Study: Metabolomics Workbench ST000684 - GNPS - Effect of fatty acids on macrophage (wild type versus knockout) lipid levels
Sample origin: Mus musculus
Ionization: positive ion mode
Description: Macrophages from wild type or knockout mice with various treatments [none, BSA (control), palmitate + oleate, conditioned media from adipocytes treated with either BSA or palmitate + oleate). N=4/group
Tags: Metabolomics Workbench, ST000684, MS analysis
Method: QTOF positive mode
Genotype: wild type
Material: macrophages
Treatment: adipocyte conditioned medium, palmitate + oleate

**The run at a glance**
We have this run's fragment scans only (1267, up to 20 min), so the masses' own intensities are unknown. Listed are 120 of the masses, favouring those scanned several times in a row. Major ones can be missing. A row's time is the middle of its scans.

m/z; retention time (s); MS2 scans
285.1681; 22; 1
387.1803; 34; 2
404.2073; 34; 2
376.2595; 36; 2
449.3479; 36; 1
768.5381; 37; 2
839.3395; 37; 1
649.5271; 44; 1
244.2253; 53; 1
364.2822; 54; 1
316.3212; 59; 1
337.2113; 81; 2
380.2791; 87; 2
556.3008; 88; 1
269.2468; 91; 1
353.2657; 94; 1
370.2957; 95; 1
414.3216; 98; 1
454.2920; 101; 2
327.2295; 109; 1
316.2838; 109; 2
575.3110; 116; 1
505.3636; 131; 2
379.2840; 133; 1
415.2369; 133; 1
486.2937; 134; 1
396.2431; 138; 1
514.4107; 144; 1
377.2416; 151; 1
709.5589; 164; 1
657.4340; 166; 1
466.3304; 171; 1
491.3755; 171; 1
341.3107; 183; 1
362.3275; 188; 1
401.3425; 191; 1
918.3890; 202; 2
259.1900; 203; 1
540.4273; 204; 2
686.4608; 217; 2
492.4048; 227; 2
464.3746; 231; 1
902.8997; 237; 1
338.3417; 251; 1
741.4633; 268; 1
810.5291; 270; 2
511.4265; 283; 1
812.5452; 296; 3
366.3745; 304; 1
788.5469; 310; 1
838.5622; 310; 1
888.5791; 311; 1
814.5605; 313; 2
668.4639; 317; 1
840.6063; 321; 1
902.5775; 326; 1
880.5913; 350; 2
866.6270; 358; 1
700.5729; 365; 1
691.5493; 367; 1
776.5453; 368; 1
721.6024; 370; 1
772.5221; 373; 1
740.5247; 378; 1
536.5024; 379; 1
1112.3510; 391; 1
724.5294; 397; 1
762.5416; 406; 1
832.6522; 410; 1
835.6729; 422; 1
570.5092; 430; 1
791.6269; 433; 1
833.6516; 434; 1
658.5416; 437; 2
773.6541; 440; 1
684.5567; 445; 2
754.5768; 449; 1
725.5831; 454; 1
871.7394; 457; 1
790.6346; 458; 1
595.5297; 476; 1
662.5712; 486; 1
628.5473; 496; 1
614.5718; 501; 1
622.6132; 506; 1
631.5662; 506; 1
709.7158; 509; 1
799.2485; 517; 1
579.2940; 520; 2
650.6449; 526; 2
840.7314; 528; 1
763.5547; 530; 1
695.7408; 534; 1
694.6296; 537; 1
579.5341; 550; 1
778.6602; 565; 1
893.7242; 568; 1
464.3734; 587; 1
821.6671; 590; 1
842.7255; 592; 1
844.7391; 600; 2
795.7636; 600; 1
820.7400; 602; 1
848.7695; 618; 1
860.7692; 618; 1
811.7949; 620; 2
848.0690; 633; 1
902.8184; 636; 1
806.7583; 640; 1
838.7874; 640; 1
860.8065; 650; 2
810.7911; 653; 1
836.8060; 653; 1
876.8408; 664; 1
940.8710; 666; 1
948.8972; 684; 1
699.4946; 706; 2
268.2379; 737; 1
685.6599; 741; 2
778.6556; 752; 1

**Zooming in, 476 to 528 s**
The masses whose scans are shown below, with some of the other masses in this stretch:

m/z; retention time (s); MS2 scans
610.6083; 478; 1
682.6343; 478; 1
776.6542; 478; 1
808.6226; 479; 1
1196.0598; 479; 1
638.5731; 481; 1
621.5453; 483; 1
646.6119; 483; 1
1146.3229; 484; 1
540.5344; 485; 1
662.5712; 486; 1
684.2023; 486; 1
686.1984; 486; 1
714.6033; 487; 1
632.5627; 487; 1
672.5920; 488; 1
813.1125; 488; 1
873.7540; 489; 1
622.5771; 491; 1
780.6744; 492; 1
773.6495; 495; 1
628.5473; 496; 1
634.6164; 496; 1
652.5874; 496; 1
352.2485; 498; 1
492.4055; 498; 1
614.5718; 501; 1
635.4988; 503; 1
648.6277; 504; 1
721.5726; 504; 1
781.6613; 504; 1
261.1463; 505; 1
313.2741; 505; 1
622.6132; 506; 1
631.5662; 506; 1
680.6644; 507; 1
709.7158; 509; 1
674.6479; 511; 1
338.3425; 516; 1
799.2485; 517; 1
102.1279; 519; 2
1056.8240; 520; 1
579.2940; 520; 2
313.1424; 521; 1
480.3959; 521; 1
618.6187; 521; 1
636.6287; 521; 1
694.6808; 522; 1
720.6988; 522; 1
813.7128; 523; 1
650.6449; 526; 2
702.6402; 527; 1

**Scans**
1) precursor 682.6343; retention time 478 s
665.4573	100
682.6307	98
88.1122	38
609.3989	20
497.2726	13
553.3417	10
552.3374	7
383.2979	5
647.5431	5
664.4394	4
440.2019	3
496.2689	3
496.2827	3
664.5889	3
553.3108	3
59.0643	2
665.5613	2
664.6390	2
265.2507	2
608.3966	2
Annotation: Tentative composition C42H84NO5+.

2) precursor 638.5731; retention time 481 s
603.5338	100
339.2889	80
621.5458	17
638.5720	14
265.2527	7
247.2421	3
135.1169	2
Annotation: The fragments point to diacylglycerol: DG 18:1_18:1, C39H72O5, [M+NH4]+.

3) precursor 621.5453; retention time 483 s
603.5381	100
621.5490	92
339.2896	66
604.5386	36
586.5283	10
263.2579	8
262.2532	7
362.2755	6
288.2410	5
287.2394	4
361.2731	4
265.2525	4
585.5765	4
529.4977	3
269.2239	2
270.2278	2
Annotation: Appears at about the same time as scan 2, and together they fit one molecule, C39H72O5, as [M+NH4]+ there and [M+H]+ here. That would make the ion C39H73O5+.

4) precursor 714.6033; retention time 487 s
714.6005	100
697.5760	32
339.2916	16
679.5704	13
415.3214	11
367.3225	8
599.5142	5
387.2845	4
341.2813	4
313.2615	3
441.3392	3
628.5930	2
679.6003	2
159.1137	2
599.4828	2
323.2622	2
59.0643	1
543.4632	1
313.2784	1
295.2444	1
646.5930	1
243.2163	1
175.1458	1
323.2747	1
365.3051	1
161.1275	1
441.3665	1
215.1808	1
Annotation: Mass differences fit NH3 to 697.5760. Tentative composition C43H81NNaO5+. Another ion of the same compound would help confirm this. Estimated probability 0.82.

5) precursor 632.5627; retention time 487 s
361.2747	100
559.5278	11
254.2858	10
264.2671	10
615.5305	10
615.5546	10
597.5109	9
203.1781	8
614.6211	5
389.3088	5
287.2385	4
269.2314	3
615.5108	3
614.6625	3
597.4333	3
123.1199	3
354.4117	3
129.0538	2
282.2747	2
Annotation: C40H74NO4+; most likely C40H70O4 as [M+NH4]+. No structure assigned. Estimated probability 0.95. Likely class: Glycerolipids.

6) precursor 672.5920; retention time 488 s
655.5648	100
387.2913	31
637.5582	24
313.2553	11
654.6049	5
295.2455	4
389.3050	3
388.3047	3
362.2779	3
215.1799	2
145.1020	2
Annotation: Mass differences fit NH3 to 655.5648. C43H78NO4+; most likely C43H74O4 as [M+NH4]+. No structure assigned. Estimated probability 0.96. Likely class: Glycerolipids.

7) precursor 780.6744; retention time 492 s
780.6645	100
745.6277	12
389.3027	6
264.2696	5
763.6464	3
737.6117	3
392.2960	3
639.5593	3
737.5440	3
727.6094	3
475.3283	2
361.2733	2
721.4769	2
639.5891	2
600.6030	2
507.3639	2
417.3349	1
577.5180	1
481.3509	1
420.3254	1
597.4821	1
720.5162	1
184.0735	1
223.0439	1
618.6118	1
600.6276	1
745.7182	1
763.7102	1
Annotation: Mass differences fit NH3 to 763.6464. Tentative composition C47H90NO7+. A better scan would help confirm this. Estimated probability 0.70.

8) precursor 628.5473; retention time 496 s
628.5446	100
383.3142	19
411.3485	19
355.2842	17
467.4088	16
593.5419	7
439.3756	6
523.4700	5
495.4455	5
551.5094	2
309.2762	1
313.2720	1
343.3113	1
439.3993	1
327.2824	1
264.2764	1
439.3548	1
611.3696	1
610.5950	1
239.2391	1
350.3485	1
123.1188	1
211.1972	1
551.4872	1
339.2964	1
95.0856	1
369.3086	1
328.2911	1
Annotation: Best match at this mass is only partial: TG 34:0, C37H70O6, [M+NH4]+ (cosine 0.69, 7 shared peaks).

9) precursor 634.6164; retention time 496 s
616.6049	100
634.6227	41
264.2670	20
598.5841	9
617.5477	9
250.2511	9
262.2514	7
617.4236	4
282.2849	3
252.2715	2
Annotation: Mass differences fit H2O to 616.6049. C41H80NO3+; most likely C41H79NO3 as [M+H]+. No structure assigned. Estimated probability 0.96. Likely class: Sphingolipids.

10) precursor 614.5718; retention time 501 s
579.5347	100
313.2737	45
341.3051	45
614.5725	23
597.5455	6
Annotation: [M+NH4]+ of DG 16:0_18:0, C37H72O5 (rule-based lipid annotation).

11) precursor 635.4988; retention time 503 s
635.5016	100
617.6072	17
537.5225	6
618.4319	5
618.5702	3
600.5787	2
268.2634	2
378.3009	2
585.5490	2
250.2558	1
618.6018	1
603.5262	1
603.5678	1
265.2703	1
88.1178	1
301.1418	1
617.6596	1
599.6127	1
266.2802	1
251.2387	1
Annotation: Appears at about the same time as scan 10, and the two masses fit one molecule, C37H72O5, as [M+NH4]+ there and [M+K]+ here. That would make the ion C37H72KO5+.

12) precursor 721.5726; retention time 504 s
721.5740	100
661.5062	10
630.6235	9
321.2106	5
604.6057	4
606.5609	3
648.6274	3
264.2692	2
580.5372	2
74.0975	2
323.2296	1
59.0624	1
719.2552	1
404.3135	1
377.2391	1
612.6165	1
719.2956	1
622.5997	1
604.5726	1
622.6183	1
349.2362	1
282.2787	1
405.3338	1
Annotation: Ion formula C45H78NaO5+; adduct and structure open. Another ion of the same compound would help confirm this.

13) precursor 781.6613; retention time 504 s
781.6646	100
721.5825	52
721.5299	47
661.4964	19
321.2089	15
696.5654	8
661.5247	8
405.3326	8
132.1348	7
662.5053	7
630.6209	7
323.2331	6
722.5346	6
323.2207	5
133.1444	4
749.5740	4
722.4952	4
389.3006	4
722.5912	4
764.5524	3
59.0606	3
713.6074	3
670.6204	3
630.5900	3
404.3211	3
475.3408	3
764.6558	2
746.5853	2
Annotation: Fragments with one fitting formula: 133.1444 C5H17N4+, 59.0606 C2H7N2+.

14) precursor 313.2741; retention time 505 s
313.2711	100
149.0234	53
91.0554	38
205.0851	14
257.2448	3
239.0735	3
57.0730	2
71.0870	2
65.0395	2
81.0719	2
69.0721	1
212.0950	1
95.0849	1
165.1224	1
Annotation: Ion formula C19H37O3+; adduct and structure open. A better scan would help confirm this.

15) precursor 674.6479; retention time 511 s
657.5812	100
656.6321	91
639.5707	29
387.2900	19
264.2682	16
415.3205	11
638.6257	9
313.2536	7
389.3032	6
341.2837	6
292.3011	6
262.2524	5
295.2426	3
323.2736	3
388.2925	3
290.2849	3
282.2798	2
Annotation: Ion formula C44H84NO3+; adduct and structure open.

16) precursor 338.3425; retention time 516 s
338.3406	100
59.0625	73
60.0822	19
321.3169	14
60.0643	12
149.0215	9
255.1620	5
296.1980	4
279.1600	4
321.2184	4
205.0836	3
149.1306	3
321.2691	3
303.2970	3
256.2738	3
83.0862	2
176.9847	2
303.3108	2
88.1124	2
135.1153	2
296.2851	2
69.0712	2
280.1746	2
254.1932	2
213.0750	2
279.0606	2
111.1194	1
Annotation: Tentative composition C22H44NO+.

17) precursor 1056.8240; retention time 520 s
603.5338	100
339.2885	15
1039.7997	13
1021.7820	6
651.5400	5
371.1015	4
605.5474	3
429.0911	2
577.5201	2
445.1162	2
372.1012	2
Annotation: Mass differences fit NH3 to 1039.7997. Tentative composition C60H115NO11P+. Estimated probability 0.62.
Chance of each structure for C60H111O11P [M+NH4]+:
0.10 CCCCCCCCC=CCCCCCCCC(=O)OCC(O)COP(=O)(O)OCC(COC(=O)CCCCCCCC=CCCCCCCCC)OC(=O)CCCCCCCC=CCCCCCCCC
0.06 CCCCCCCCC=CCCCCCCCC(=O)OCC(COP(=O)(O)OCC(CO)OC(=O)CCCCCCCC=CCCCCCCCC)OC(=O)CCCCCCCC=CCCCCCCCC
0.84 none of these

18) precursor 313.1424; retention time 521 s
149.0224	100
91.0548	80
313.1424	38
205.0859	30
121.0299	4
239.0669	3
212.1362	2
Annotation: [M+H]+ of C19H20O4; probably Benzyl butyl phthalate, CCCCOC(=O)c1ccccc1C(=O)OCc1ccccc1 or a near isomer. Estimated probability 0.81. Likely class: Benzene and substituted derivatives.
Chance of each structure for C19H20O4 [M+H]+:
0.45 Benzyl butyl phthalate, CCCCOC(=O)c1ccccc1C(=O)OCc1ccccc1
0.55 none of these

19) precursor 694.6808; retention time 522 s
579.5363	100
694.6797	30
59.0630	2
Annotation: Reads as inorganic or metal-containing ion. Estimated probability 0.80.

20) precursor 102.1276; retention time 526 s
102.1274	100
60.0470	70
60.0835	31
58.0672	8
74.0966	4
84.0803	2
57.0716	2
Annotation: Tentative composition C6H16N+.

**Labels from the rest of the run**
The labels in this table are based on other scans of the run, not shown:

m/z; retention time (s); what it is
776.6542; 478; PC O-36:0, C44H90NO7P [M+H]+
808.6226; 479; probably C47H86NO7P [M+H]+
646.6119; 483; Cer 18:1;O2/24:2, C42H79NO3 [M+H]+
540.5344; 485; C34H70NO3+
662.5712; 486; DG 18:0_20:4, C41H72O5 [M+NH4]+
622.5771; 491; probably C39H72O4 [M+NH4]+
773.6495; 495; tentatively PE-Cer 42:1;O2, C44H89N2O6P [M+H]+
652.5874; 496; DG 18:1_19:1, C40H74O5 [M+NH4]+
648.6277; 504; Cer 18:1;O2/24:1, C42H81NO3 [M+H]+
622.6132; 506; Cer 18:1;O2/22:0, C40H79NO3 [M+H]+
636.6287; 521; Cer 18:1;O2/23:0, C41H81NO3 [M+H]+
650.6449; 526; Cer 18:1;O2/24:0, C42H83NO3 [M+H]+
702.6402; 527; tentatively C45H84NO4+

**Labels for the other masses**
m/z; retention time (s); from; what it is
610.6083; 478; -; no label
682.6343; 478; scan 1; tentatively C42H84NO5+
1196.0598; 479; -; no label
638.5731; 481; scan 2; DG 18:1_18:1, C39H72O5 [M+NH4]+
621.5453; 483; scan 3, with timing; probably [M+H]+ of the molecule that gives 638.5731 (DG 18:1_18:1)
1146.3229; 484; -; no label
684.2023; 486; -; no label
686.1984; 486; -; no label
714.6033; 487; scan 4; tentatively C43H81NNaO5+
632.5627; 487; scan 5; probably C40H70O4 [M+NH4]+
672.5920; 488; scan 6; probably C43H74O4 [M+NH4]+
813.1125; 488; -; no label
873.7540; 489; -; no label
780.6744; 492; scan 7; tentatively C47H90NO7+
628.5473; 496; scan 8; no label
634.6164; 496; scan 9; probably C41H79NO3 [M+H]+
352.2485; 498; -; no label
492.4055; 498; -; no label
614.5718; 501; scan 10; DG 16:0_18:0, C37H72O5 [M+NH4]+
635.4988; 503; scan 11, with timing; probably [M+K]+ of the molecule that gives 614.5718 (DG 16:0_18:0)
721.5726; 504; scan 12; probably C45H78NaO5+
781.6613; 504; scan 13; no label
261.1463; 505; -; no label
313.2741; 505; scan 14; probably C19H37O3+
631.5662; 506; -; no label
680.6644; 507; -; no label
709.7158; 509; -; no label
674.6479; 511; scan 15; probably C44H84NO3+
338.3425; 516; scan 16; tentatively C22H44NO+
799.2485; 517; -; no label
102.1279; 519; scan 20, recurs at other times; tentatively C6H16N+ (perhaps background, or a peak's tail)
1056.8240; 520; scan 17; tentatively C60H115NO11P+
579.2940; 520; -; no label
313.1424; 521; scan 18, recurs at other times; likely Benzyl butyl phthalate or an isomer, C19H20O4 [M+H]+, usually a lab contaminant (perhaps background, or a peak's tail)
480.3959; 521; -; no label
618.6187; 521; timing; probably [M+H-H2O]+ of the molecule that gives 636.6287 (Cer 18:1;O2/23:0)
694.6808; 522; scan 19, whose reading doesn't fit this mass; no label
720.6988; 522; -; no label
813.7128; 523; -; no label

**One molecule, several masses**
- At 481 s, 2 masses probably come from one molecule, DG 18:1_18:1 (C39H72O5): 638.5731 [M+NH4]+ and 621.5453 [M+H]+.
- At 501 s, 2 masses probably come from one molecule, DG 16:0_18:0 (C37H72O5): 614.5718 [M+NH4]+ and 635.4988 [M+K]+.
- At 521 s, 2 masses probably come from one molecule, Cer 18:1;O2/23:0 (C41H81NO3): 636.6287 [M+H]+ and 618.6187 [M+H-H2O]+.